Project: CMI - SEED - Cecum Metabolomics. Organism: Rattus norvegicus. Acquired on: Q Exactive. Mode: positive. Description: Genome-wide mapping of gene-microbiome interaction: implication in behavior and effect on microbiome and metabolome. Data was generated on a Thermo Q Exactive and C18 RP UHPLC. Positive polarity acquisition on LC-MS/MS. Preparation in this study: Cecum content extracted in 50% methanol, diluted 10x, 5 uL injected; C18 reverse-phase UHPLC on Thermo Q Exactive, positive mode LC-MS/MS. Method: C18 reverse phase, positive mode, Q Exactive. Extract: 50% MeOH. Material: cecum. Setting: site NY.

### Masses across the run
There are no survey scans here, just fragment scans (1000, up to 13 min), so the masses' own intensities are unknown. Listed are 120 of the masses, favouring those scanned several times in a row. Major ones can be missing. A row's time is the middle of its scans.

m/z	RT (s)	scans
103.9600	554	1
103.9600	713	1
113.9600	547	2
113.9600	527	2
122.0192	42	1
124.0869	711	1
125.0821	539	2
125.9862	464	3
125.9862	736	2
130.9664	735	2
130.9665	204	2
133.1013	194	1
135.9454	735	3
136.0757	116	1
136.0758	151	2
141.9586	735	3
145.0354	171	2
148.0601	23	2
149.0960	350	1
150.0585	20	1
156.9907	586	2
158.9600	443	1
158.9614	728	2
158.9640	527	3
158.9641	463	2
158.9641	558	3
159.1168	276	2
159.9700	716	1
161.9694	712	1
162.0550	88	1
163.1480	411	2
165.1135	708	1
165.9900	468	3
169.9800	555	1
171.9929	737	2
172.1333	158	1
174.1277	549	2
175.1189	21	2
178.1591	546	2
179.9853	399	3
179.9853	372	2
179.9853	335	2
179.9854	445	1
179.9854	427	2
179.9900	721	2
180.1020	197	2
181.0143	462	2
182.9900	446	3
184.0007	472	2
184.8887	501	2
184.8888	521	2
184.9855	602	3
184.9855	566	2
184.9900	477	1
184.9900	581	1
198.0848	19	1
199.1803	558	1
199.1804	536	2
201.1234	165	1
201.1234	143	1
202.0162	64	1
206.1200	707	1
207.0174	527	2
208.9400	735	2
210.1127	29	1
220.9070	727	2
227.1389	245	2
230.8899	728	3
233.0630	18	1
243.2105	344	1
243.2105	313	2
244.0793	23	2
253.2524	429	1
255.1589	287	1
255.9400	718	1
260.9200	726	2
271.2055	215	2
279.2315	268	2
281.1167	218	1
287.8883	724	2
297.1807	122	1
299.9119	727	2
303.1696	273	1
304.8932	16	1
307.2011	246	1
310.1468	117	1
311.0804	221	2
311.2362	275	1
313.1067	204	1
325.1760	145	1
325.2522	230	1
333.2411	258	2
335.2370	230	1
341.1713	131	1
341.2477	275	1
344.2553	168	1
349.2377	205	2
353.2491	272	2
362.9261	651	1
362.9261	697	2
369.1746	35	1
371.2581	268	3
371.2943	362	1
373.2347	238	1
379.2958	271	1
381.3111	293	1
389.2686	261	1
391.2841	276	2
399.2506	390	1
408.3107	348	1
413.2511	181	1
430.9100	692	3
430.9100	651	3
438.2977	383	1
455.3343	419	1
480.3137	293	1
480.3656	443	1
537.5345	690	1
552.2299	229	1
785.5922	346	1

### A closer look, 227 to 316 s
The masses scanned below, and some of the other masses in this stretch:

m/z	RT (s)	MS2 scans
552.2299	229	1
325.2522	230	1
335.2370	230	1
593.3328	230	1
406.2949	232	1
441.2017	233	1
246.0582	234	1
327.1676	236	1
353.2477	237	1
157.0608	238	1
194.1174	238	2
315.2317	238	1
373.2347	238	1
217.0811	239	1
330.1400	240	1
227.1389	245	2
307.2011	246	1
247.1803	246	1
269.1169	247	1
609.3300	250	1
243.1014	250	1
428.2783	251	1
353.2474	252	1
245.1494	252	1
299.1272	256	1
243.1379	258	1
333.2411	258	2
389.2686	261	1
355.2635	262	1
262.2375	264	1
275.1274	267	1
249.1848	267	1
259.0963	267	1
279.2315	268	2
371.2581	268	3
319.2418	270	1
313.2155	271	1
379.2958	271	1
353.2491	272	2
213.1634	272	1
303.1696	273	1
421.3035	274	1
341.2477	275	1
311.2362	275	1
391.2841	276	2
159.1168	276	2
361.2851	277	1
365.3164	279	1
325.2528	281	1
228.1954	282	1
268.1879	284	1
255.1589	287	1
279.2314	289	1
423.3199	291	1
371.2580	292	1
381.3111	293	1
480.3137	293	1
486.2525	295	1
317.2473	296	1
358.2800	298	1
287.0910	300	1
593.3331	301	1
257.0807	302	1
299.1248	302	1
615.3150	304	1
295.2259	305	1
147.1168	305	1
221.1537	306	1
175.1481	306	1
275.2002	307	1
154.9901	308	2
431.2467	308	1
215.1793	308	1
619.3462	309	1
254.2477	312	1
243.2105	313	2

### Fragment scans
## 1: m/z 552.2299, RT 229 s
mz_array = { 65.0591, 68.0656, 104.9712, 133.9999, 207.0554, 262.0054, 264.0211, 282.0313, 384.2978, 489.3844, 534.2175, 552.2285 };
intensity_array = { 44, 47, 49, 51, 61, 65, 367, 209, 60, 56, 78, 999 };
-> Tentative formulas, best first: C20H40N3NaO11P+, score 0.44. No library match.

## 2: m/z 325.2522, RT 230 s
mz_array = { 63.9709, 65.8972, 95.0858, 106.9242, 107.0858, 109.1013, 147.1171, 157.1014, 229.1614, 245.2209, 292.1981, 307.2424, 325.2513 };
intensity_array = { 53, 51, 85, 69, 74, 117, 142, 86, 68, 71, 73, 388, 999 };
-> Ion formula C23H33O+; adduct and structure open.
Ranked candidates for C23H32O [M+H]+:
  C=C1C=C2C(C)=CC3C(CCC4(C)C(C)C(=O)CCC34)C2(C)CC1: 8%
  CC(C=CC1=C(C=CC2=C(C)CCCC2(C)C)CCCC1)=CC=O: 4%
  CC(C=CC1=C(C)CCCC1(C)C)=C1CCCC(=CC=O)C2CC12: 4%
  none of these: 84%
Assigned peaks:
  95.0858 C7H11+
  107.0858 C8H11+
  109.1013 C8H13+
  147.1171 C11H15+ loss of C12H18O
  157.1014 C12H13+ loss of C11H20O
  307.2424 C23H31+ loss of H2O
  325.2513 C23H33O+ (precursor)

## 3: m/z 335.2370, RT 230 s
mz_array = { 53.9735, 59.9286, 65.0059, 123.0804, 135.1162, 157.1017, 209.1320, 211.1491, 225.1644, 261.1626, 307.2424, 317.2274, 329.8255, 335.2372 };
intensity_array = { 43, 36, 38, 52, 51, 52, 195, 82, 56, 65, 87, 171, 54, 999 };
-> Tentative composition C24H31O+.
Assigned peaks:
  123.0804 C8H11O+
  135.1162 C10H15+
  157.1017 C12H13+ loss of C12H18O
  209.1320 C16H17+ loss of C8H14O
  211.1491 C16H19+ loss of C8H12O
  225.1644 C17H21+ loss of C7H10O
  307.2424 C23H31+ loss of CO
  317.2274 C24H29+ loss of H2O
  335.2372 C24H31O+ (precursor)

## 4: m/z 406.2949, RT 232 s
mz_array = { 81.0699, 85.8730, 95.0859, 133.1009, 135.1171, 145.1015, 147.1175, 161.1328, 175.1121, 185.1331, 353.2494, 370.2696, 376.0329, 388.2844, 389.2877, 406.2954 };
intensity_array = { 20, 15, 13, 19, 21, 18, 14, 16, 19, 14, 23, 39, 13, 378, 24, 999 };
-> Ion C24H40NO4+, likely [M+H]+ of C24H39NO4; structure open.
Ranked candidates for C24H39NO4 [M+H]+:
  CC(CCC(=O)O)C1CCC2C3NC(=O)CC4CC(O)CCC4(C)C3CCC12C: 14%
  CC(CCC(=O)O)C1CCC2C3C(=NO)CC4CC(O)CCC4(C)C3CCC12C: 10%
  CC(CCC(=O)O)C1CCC2C3CCC4CC(O)CCC4(C)C3CC(=O)NC12C: 4%
  none of these: 72%
Assigned peaks:
  81.0699 C6H9+
  133.1009 C10H13+
  135.1171 C10H15+
  145.1015 C11H13+
  161.1328 C12H17+
  175.1121 C12H15O+
  388.2844 C24H38NO3+ loss of H2O
  406.2954 C24H40NO4+ (precursor)

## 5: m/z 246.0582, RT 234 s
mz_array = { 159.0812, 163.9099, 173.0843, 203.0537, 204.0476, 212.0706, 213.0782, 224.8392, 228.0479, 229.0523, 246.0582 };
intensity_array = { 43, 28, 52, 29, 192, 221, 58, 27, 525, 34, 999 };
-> Ion C13H12NO2S+, likely [M+H]+ of C13H11NO2S; structure open.
Assigned peaks:
  159.0812 C11H11O+ loss of C2HNOS
  204.0476 C11H10NOS+ loss of C2H2O
  212.0706 C13H10NO2+ loss of H2S
  213.0782 C13H11NO2+•
  228.0479 C13H10NOS+ loss of H2O
  246.0582 C13H12NO2S+ (precursor)

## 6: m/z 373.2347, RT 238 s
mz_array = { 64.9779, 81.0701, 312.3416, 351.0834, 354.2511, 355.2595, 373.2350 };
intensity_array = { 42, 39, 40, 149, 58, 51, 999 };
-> Ion formula C21H34NaO4+; adduct and structure open. This scan alone may not settle the call.

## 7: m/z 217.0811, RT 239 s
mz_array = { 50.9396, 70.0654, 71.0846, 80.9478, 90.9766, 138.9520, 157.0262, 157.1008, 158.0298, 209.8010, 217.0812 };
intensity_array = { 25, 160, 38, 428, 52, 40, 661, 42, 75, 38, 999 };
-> Low-mass fragments fit 157.1008 C12H13+, 70.0654 C4H8N+. Possible markers: 70.0654 (proline immonium). No confident formula. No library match.

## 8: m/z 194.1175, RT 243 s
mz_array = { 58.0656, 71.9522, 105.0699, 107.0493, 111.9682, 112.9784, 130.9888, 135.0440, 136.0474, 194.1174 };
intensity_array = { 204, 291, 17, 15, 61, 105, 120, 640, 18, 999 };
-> Ion C11H16NO2+, likely [M]+ of C11H16NO2; structure open.
Ranked candidates for C11H16NO2 [M]+:
  (4-carboxyphenyl)methyl-trimethylazanium, C[N+](C)(C)Cc1ccc(C(=O)O)cc1: 48%
  (3-carboxyphenyl)methyl-trimethylazanium, C[N+](C)(C)Cc1cccc(C(=O)O)c1: 3%
  none of these: 49%
Assigned peaks:
  58.0656 C3H8N+ loss of C8H8O2
  135.0440 C8H7O2+ loss of C3H9N
  194.1174 C11H16NO2+ (precursor)

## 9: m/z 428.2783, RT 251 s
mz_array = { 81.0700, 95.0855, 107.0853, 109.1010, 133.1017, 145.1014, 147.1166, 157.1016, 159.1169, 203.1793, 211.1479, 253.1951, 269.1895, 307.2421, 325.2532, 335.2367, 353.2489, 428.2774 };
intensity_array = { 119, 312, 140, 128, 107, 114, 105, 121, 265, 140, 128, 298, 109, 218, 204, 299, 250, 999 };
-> [M+H-2H2O]+ of C26H41NO6; a weak lead is Glyco-delta22-omega-muricholic acid, CC(C=CC(=O)NCC(=O)O)C1CCC2C3C(O)C(O)C4CC(O)CCC4(C)C3CCC12C or something close to it.
Assigned peaks:
  81.0700 C6H9+
  95.0855 C7H11+
  107.0853 C8H11+
  109.1010 C8H13+
  133.1017 C10H13+
  145.1014 C11H13+
  147.1166 C11H15+
  157.1016 C12H13+
  159.1169 C12H15+
  203.1793 C15H23+
  211.1479 C16H19+
  253.1951 C19H25+ loss of C7H13NO4
  269.1895 C19H25O+ loss of C7H13NO3
  307.2421 C23H31+ loss of C3H7NO4
  325.2532 C23H33O+ loss of C3H5NO3
  335.2367 C24H31O+ loss of C2H7NO3
  353.2489 C24H33O2+ loss of C2H5NO2
  428.2774 C26H38NO4+ (precursor)

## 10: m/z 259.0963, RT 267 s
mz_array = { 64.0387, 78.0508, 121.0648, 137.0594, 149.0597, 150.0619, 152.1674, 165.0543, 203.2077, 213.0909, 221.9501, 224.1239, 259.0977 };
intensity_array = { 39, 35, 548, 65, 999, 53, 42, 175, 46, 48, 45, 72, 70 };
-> Ion formula C15H15O4+; adduct and structure open. Likely class: Stilbenes.
Assigned peaks:
  121.0648 C8H9O+ loss of C7H6O3
  137.0594 C8H9O2+ loss of C7H6O2
  149.0597 C9H9O2+ loss of C6H6O2
  165.0543 C9H9O3+ loss of C6H6O
  213.0909 C14H13O2+ loss of CH2O2
  259.0977 C15H15O4+ (precursor)

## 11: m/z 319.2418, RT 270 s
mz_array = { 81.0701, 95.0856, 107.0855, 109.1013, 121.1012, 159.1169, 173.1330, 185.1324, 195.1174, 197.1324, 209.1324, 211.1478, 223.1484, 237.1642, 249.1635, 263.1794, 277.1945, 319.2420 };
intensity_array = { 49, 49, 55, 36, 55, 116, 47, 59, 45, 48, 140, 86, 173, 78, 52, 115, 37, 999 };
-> Ion formula C24H31+; adduct and structure open. This ion alone may not settle the call.
Assigned peaks:
  81.0701 C6H9+
  95.0856 C7H11+
  107.0855 C8H11+
  109.1013 C8H13+
  121.1012 C9H13+ loss of C15H18
  159.1169 C12H15+ loss of C12H16
  173.1330 C13H17+ loss of C11H14
  185.1324 C14H17+ loss of C10H14
  195.1174 C15H15+ loss of C9H16
  197.1324 C15H17+ loss of C9H14
  209.1324 C16H17+ loss of C8H14
  211.1478 C16H19+ loss of C8H12
  223.1484 C17H19+ loss of C7H12
  237.1642 C18H21+ loss of C6H10
  249.1635 C19H21+ loss of C5H10
  263.1794 C20H23+ loss of C4H8
  277.1945 C21H25+ loss of C3H6
  319.2420 C24H31+ (precursor)

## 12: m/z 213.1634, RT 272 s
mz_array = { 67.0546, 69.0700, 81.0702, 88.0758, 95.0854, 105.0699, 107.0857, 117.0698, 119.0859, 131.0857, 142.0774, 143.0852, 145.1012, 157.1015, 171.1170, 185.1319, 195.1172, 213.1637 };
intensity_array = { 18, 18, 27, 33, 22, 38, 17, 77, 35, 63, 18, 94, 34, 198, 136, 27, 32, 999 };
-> Ion formula C16H21+; adduct and structure open.
Assigned peaks:
  67.0546 C5H7+ loss of C11H14
  69.0700 C5H9+ loss of C11H12
  81.0702 C6H9+ loss of C10H12
  95.0854 C7H11+ loss of C9H10
  105.0699 C8H9+ loss of C8H12
  107.0857 C8H11+ loss of C8H10
  117.0698 C9H9+ loss of C7H12
  119.0859 C9H11+ loss of C7H10
  131.0857 C10H11+ loss of C6H10
  143.0852 C11H11+ loss of C5H10
  145.1012 C11H13+ loss of C5H8
  157.1015 C12H13+ loss of C4H8
  171.1170 C13H15+ loss of C3H6
  185.1319 C14H17+ loss of C2H4
  213.1637 C16H21+ (precursor)

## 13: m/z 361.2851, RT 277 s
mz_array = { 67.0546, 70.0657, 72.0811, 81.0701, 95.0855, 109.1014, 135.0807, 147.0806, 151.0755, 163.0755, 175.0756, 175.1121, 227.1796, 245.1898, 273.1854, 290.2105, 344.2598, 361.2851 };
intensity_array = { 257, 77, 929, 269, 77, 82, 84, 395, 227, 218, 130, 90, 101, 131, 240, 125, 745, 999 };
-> Ion formula C22H37N2O2+; adduct and structure open.
Assigned peaks:
  67.0546 C5H7+
  70.0657 C4H8N+
  72.0811 C4H10N+
  81.0701 C6H9+
  95.0855 C7H11+
  109.1014 C8H13+
  135.0807 C9H11O+
  147.0806 C10H11O+
  151.0755 C9H11O2+
  163.0755 C10H11O2+ loss of C12H26N2
  175.0756 C11H11O2+ loss of C11H26N2
  175.1121 C12H15O+ loss of C10H22N2O
  227.1796 C17H23+ loss of C5H14N2O2
  245.1898 C17H25O+ loss of C5H12N2O
  273.1854 C18H25O2+ loss of C4H12N2
  290.2105 C18H28NO2+ loss of C4H9N
  344.2598 C22H34NO2+ loss of NH3
  361.2851 C22H37N2O2+ (precursor)

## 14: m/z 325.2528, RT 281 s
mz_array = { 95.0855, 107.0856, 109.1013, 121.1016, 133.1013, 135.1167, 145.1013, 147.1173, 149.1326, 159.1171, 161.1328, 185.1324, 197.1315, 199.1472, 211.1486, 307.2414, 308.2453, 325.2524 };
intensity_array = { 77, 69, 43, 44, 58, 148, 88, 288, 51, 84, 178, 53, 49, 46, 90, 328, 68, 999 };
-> Ion formula C23H33O+; adduct and structure open.
Ranked candidates:
  CC12CCC(O)CC1=CCC1C2CCC2(C)C1CC1CCCC(=O)C12 as [M+H-H2O]+: 6%
  CC12CCC(O)CC1CCC1C2CCC23CC4CC4C(=O)C2CCC13 as [M+H-H2O]+: 5%
  CC12CCC3C(C(=O)CC4CC(O)CCC43C)C1CCC2CCCC=O as [M+H-2H2O]+: 3%
  none of these: 86%
Assigned peaks:
  95.0855 C7H11+
  107.0856 C8H11+
  109.1013 C8H13+
  121.1016 C9H13+
  133.1013 C10H13+ loss of C13H20O
  135.1167 C10H15+ loss of C13H18O
  145.1013 C11H13+ loss of C12H20O
  147.1173 C11H15+ loss of C12H18O
  149.1326 C11H17+ loss of C12H16O
  159.1171 C12H15+ loss of C11H18O
  161.1328 C12H17+ loss of C11H16O
  185.1324 C14H17+ loss of C9H16O
  211.1486 C16H19+ loss of C7H14O
  307.2414 C23H31+ loss of H2O
  325.2524 C23H33O+ (precursor)

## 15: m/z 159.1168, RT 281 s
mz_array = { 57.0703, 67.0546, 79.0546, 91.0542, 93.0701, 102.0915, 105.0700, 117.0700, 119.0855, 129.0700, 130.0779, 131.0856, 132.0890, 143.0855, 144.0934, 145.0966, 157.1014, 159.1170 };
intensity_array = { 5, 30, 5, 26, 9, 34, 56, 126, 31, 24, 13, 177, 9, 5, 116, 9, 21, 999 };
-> Ion formula C12H15+; adduct and structure open.
Assigned peaks:
  67.0546 C5H7+ loss of C7H8
  91.0542 C7H7+ loss of C5H8
  93.0701 C7H9+ loss of C5H6
  105.0700 C8H9+ loss of C4H6
  117.0700 C9H9+ loss of C3H6
  119.0855 C9H11+ loss of C3H4
  129.0700 C10H9+ loss of C2H6
  131.0856 C10H11+ loss of C2H4
  144.0934 C11H12+•
  159.1170 C12H15+ (precursor)

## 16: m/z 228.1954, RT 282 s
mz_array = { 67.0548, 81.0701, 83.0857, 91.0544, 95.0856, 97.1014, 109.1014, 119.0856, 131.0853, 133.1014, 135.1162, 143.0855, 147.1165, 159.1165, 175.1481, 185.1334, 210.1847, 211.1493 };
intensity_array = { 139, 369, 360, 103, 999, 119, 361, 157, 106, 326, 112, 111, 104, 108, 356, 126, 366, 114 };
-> Ion formula C13H26NO2+; adduct and structure open.
Assigned peaks:
  67.0548 C5H7+ loss of C8H19NO2
  81.0701 C6H9+ loss of C7H17NO2
  83.0857 C6H11+ loss of C7H15NO2
  91.0544 C7H7+
  95.0856 C7H11+ loss of C6H15NO2
  97.1014 C7H13+ loss of C6H13NO2
  109.1014 C8H13+ loss of C5H13NO2
  119.0856 C9H11+
  133.1014 C10H13+
  135.1162 C10H15+
  147.1165 C11H15+
  175.1481 C13H19+ loss of 2 H2O + NH3
  210.1847 C13H24NO+ loss of H2O

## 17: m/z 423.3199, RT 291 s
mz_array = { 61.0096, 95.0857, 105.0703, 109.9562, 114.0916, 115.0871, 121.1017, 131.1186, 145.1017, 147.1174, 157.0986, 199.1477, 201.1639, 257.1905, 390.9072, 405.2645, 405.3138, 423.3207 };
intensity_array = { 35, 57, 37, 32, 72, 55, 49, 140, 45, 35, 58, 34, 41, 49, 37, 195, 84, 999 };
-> Tentative composition C24H43N2O4+. This scan alone may not settle the call.
Assigned peaks:
  95.0857 C7H11+
  105.0703 C8H9+
  114.0916 C6H12NO+
  115.0871 C5H11N2O+
  121.1017 C9H13+
  131.1186 C6H15N2O+
  145.1017 C11H13+
  147.1174 C11H15+
  199.1477 C15H19+
  201.1639 C15H21+
  423.3207 C24H43N2O4+ (precursor)

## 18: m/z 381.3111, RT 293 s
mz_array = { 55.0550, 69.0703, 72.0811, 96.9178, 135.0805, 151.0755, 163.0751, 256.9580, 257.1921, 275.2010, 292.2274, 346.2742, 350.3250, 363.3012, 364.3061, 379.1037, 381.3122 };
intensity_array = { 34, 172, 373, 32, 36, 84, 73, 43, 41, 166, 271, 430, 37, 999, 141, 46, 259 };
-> Ion C22H41N2O3+, likely [M+H]+ of C22H40N2O3; structure open.
Assigned peaks:
  69.0703 C5H9+
  72.0811 C4H10N+
  151.0755 C9H11O2+
  163.0751 C10H11O2+
  292.2274 C18H30NO2+ loss of C4H11NO
  346.2742 C22H36NO2+ loss of H2O + NH3
  363.3012 C22H39N2O2+ loss of H2O
  381.3122 C22H41N2O3+ (precursor)

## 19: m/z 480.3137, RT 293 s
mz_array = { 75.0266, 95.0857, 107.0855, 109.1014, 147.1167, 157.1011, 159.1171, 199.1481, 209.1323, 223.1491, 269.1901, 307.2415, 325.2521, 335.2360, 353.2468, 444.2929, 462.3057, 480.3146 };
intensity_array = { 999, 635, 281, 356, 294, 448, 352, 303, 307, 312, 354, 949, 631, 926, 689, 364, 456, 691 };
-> Ion C27H46NO4S+, likely [M+H]+ of C27H45NO4S; structure open.
Ranked candidates for C27H45NO4S [M+H]+:
  CSCCNC(=O)C=CC(C)C1CCC2C3C(O)C(O)C4CC(O)CCC4(C)C3CCC12C (in silico): 11%
  CSCCNC(=O)CC=C(C)C1CCC2C3C(O)CC4CC(O)CCC4(C)C3CC(O)C12C (in silico): 4%
  none of these: 85%
Assigned peaks:
  75.0266 C3H7S+
  95.0857 C7H11+
  107.0855 C8H11+
  109.1014 C8H13+
  147.1167 C11H15+
  157.1011 C12H13+
  159.1171 C12H15+
  199.1481 C15H19+
  209.1323 C16H17+
  223.1491 C17H19+
  269.1901 C19H25O+
  325.2521 C23H33O+
  335.2360 C24H31O+
  353.2468 C24H33O2+
  444.2929 C27H42NO2S+ loss of 2 H2O
  462.3057 C27H44NO3S+ loss of H2O
  480.3146 C27H46NO4S+ (precursor)

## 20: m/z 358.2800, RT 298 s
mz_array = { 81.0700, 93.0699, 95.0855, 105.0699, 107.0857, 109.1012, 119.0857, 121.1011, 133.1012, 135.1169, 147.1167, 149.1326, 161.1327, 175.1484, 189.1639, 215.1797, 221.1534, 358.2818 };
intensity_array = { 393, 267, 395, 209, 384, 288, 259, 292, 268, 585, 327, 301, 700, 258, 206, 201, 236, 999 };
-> Low-mass fragments fit 149.1326 C11H17+, 147.1167 C11H15+, 135.1169 C10H15+, 133.1012 C10H13+, 121.1011 C9H13+, 119.0857 C9H11+, 109.1012 C8H13+, 107.0857 C8H11+, 105.0699 C8H9+, 95.0855 C7H11+, 93.0699 C7H9+, 81.0700 C6H9+. No confident formula. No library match.

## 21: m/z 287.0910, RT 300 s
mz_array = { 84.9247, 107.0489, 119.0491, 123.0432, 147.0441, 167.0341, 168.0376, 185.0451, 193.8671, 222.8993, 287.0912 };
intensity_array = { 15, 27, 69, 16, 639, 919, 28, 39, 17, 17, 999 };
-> Likely Sakuranetin, COc1cc(O)c2c(c1)OC(c1ccc(O)cc1)CC2=O (C16H14O5, [M+H]+).
Ranked candidates for C16H14O5 [M+H]+:
  Sakuranetin, COc1cc(O)c2c(c1)OC(c1ccc(O)cc1)CC2=O: 74%
  none of these: 26%
Assigned peaks:
  119.0491 C8H7O+ loss of C8H8O4
  147.0441 C9H7O2+ loss of C7H8O3
  167.0341 C8H7O4+ loss of C8H8O
  185.0451 C8H9O5+ loss of C8H6
  287.0912 C16H15O5+ (precursor)

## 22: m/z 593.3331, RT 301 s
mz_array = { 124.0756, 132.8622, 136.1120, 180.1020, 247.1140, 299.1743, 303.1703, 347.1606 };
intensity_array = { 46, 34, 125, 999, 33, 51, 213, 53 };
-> [M+H]+ of C33H44N4O6; best candidate, uncertain: Urobilinogen, CCC1=C(C)C(Cc2[nH]c(Cc3[nH]c(CC4NC(=O)C(C)=C4CC)c(C)c3CCC(=O)O)c(CCC(=O)O)c2C)NC1=O. Likely class: Tetrapyrroles and derivatives.
Ranked candidates for C33H44N4O6 [M+H]+:
  Urobilinogen, CCC1=C(C)C(Cc2[nH]c(Cc3[nH]c(CC4NC(=O)C(C)=C4CC)c(C)c3CCC(=O)O)c(CCC(=O)O)c2C)NC1=O: 59%
  CCC1=C(C)C(Cc2[nH]c(Cc3[nH]c(CC4NC(=O)C(CC)=C4C)c(C)c3CCC(=O)O)c(CCC(=O)O)c2C)NC1=O: 8%
  none of these: 33%
Assigned peaks:
  124.0756 C7H10NO+
  136.1120 C9H14N+
  180.1020 C10H14NO2+
  299.1743 C18H23N2O2+
  303.1703 C17H23N2O3+
  347.1606 C18H23N2O5+

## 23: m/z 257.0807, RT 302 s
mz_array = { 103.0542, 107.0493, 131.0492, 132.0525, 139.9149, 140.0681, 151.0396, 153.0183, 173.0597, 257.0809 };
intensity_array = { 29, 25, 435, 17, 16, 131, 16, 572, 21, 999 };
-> Pinocembrin, C15H12O4, [M+H]+, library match (level 2). SMILES O=C1CC(c2ccccc2)Oc2cc(O)cc(O)c21.
Assigned peaks:
  103.0542 C8H7+ loss of C7H6O4
  107.0493 C7H7O+ loss of C8H6O3
  131.0492 C9H7O+ loss of C6H6O3
  151.0396 C8H7O3+ loss of C7H6O
  153.0183 C7H5O4+ loss of C8H8
  173.0597 C11H9O2+ loss of C4H4O2
  257.0809 C15H13O4+ (precursor)

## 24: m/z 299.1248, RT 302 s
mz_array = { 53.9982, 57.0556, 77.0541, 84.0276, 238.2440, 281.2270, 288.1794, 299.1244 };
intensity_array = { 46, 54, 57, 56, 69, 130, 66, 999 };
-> Tentative composition C16H20NaO4+. This scan alone may not settle the call.

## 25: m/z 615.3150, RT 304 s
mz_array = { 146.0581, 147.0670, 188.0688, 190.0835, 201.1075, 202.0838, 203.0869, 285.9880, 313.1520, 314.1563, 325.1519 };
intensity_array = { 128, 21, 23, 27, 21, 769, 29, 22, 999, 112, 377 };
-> Elutes with scan 22, and the two masses fit one molecule, C33H44N4O6, as [M+H]+ there and [M+Na]+ here. Likely Urobilinogen, CCC1=C(C)C(Cc2[nH]c(Cc3[nH]c(CC4NC(=O)C(C)=C4CC)c(C)c3CCC(=O)O)c(CCC(=O)O)c2C)NC1=O (C33H44N4O6, [M+Na]+).
Ranked candidates for C33H44N4O6 [M+Na]+:
  Urobilinogen, CCC1=C(C)C(Cc2[nH]c(Cc3[nH]c(CC4NC(=O)C(C)=C4CC)c(C)c3CCC(=O)O)c(CCC(=O)O)c2C)NC1=O: 73%
  CCC1=C(C)C(Cc2[nH]c(Cc3[nH]c(CC4NC(=O)C(CC)=C4C)c(C)c3CCC(=O)O)c(CCC(=O)O)c2C)NC1=O: 8%
  none of these: 19%
Assigned peaks:
  146.0581 C7H9NNaO+
  202.0838 C10H13NNaO2+

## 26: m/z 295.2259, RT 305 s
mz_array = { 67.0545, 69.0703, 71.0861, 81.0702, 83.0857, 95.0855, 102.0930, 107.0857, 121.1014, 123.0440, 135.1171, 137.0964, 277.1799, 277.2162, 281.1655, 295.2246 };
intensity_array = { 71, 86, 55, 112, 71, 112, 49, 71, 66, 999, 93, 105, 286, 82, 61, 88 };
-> Ion formula C18H31O3+; adduct and structure open.
Assigned peaks:
  67.0545 C5H7+
  69.0703 C5H9+
  71.0861 C5H11+
  81.0702 C6H9+
  83.0857 C6H11+
  95.0855 C7H11+
  107.0857 C8H11+ loss of C10H20O3
  121.1014 C9H13+ loss of C9H18O3
  123.0440 C7H7O2+ loss of C11H24O
  135.1171 C10H15+ loss of C8H16O3
  137.0964 C9H13O+ loss of C9H18O2
  277.2162 C18H29O2+ loss of H2O
  295.2246 C18H31O3+ (precursor)

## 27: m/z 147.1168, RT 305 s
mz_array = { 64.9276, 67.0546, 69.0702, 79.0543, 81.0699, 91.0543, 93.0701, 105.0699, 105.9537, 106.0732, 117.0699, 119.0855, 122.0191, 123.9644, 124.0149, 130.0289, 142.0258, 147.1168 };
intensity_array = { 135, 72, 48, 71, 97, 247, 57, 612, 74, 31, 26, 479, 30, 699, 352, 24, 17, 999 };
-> Tentative composition C11H15+.
Assigned peaks:
  67.0546 C5H7+ loss of C6H8
  69.0702 C5H9+ loss of C6H6
  79.0543 C6H7+ loss of C5H8
  81.0699 C6H9+ loss of C5H6
  91.0543 C7H7+ loss of C4H8
  93.0701 C7H9+ loss of C4H6
  105.0699 C8H9+ loss of C3H6
  119.0855 C9H11+ loss of C2H4
  147.1168 C11H15+ (precursor)

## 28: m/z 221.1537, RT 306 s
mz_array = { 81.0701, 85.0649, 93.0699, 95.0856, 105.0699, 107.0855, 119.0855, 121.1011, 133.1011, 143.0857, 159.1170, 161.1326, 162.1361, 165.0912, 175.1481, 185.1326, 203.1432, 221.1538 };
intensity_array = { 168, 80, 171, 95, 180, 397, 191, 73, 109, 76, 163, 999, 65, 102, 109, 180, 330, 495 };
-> Level 3: related to the [M+H-H2O]+ ion of Walleminone, C=C1CC(O)C(O)C(C)C(=O)CC2C1CC2(C)C, with -CH2 (-14.0157 Da). Ion formula C14H21O2+. The formula is firmer than the structure.
Assigned peaks:
  81.0701 C6H9+ loss of C8H12O2
  93.0699 C7H9+ loss of C7H12O2
  95.0856 C7H11+ loss of C7H10O2
  105.0699 C8H9+ loss of C6H12O2
  107.0855 C8H11+ loss of C6H10O2
  119.0855 C9H11+ loss of C5H10O2
  121.1011 C9H13+ loss of C5H8O2
  133.1011 C10H13+ loss of C4H8O2
  143.0857 C11H11+
  159.1170 C12H15+ loss of C2H6O2
  161.1326 C12H17+ loss of C2H4O2
  165.0912 C10H13O2+ loss of C4H8
  175.1481 C13H19+ loss of CH2O2
  185.1326 C14H17+ loss of 2 H2O
  203.1432 C14H19O+ loss of H2O
  221.1538 C14H21O2+ (precursor)

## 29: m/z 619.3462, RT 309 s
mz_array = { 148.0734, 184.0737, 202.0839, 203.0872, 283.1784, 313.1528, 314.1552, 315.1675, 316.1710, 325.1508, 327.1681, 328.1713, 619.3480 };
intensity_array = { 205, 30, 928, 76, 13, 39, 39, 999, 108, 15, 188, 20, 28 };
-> Likely Stercobilinogen, CCC1C(=O)NC(Cc2[nH]c(Cc3[nH]c(CC4NC(=O)C(C)C4CC)c(C)c3CCC(=O)O)c(CCC(=O)O)c2C)C1C (C33H48N4O6, [M+Na]+).
Ranked candidates for C33H48N4O6 [M+Na]+:
  Stercobilinogen, CCC1C(=O)NC(Cc2[nH]c(Cc3[nH]c(CC4NC(=O)C(C)C4CC)c(C)c3CCC(=O)O)c(CCC(=O)O)c2C)C1C: 77%
  none of these: 23%
Assigned peaks:
  148.0734 C7H11NNaO+
  202.0839 C10H13NNaO2+
  327.1681 C17H24N2NaO3+
  619.3480 C33H48N4NaO6+ (precursor)

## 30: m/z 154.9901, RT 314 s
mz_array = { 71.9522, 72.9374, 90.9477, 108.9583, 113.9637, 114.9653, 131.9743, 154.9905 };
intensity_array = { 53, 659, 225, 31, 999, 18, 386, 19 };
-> Reads as inorganic or metal-containing ion.

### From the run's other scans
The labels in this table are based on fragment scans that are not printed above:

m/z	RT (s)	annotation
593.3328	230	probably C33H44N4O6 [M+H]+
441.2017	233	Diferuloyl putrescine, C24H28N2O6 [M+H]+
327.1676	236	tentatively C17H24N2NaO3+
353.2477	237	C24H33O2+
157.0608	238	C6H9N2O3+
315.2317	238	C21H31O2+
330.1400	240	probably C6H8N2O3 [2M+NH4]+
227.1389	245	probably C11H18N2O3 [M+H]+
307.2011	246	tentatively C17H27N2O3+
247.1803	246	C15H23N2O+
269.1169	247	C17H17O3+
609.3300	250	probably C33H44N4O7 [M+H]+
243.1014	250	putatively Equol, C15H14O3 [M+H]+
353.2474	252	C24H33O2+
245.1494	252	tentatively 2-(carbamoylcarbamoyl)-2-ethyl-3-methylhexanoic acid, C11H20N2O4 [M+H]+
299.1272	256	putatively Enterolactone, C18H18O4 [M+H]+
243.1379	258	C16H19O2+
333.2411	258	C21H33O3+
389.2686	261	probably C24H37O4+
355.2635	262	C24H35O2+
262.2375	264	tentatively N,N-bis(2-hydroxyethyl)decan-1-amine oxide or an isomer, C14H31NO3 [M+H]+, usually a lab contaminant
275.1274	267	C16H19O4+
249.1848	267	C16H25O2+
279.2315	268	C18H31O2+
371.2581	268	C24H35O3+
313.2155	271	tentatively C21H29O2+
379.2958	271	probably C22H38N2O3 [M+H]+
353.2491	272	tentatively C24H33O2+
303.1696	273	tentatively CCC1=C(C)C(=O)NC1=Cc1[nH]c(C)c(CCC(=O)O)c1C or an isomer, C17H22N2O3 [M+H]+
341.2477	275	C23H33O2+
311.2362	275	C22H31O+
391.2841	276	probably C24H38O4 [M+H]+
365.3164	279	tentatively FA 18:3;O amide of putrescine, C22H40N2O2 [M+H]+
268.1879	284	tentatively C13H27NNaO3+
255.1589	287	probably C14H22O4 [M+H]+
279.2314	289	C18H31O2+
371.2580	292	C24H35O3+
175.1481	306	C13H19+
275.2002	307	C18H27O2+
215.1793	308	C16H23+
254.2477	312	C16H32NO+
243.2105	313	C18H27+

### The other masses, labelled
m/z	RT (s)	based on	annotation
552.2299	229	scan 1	unassigned
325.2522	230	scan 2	C23H33O+
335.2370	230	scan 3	tentatively C24H31O+
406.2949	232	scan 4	probably C24H39NO4 [M+H]+
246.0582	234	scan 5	probably C13H11NO2S [M+H]+
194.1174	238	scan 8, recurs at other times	probably C11H16NO2 [M]+ (perhaps background, or a peak's tail)
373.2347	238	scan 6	probably C21H34NaO4+
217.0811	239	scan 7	unassigned
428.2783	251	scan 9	tentatively Glyco-delta22-omega-muricholic acid or an isomer, C26H41NO6 [M+H-2H2O]+
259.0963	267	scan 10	C15H15O4+
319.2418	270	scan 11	probably C24H31+
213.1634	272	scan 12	C16H21+
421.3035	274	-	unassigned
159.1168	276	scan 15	C12H15+
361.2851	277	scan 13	C22H37N2O2+
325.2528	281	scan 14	C23H33O+
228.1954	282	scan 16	C13H26NO2+
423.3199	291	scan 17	tentatively C24H43N2O4+
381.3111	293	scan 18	probably C22H40N2O3 [M+H]+
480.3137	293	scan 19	probably C27H45NO4S [M+H]+
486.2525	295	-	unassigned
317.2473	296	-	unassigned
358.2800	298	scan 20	unassigned
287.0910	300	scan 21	likely Sakuranetin, C16H14O5 [M+H]+
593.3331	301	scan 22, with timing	probably [M+H]+ of the molecule that gives 615.3150 (likely Urobilinogen)
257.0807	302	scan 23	putatively Pinocembrin, C15H12O4 [M+H]+
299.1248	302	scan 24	tentatively C16H20NaO4+
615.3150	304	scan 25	likely Urobilinogen, C33H44N4O6 [M+Na]+
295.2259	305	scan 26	C18H31O3+
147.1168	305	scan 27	tentatively C11H15+
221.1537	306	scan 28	C14H21O2+
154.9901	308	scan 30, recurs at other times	probably an inorganic or metal-containing ion (perhaps background, or a peak's tail)
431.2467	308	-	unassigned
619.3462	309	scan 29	likely Stercobilinogen, C33H48N4O6 [M+Na]+

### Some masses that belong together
- At 304 s, 2 masses probably come from one molecule, likely Urobilinogen (C33H44N4O6): 615.3150 [M+Na]+ and 593.3331 [M+H]+.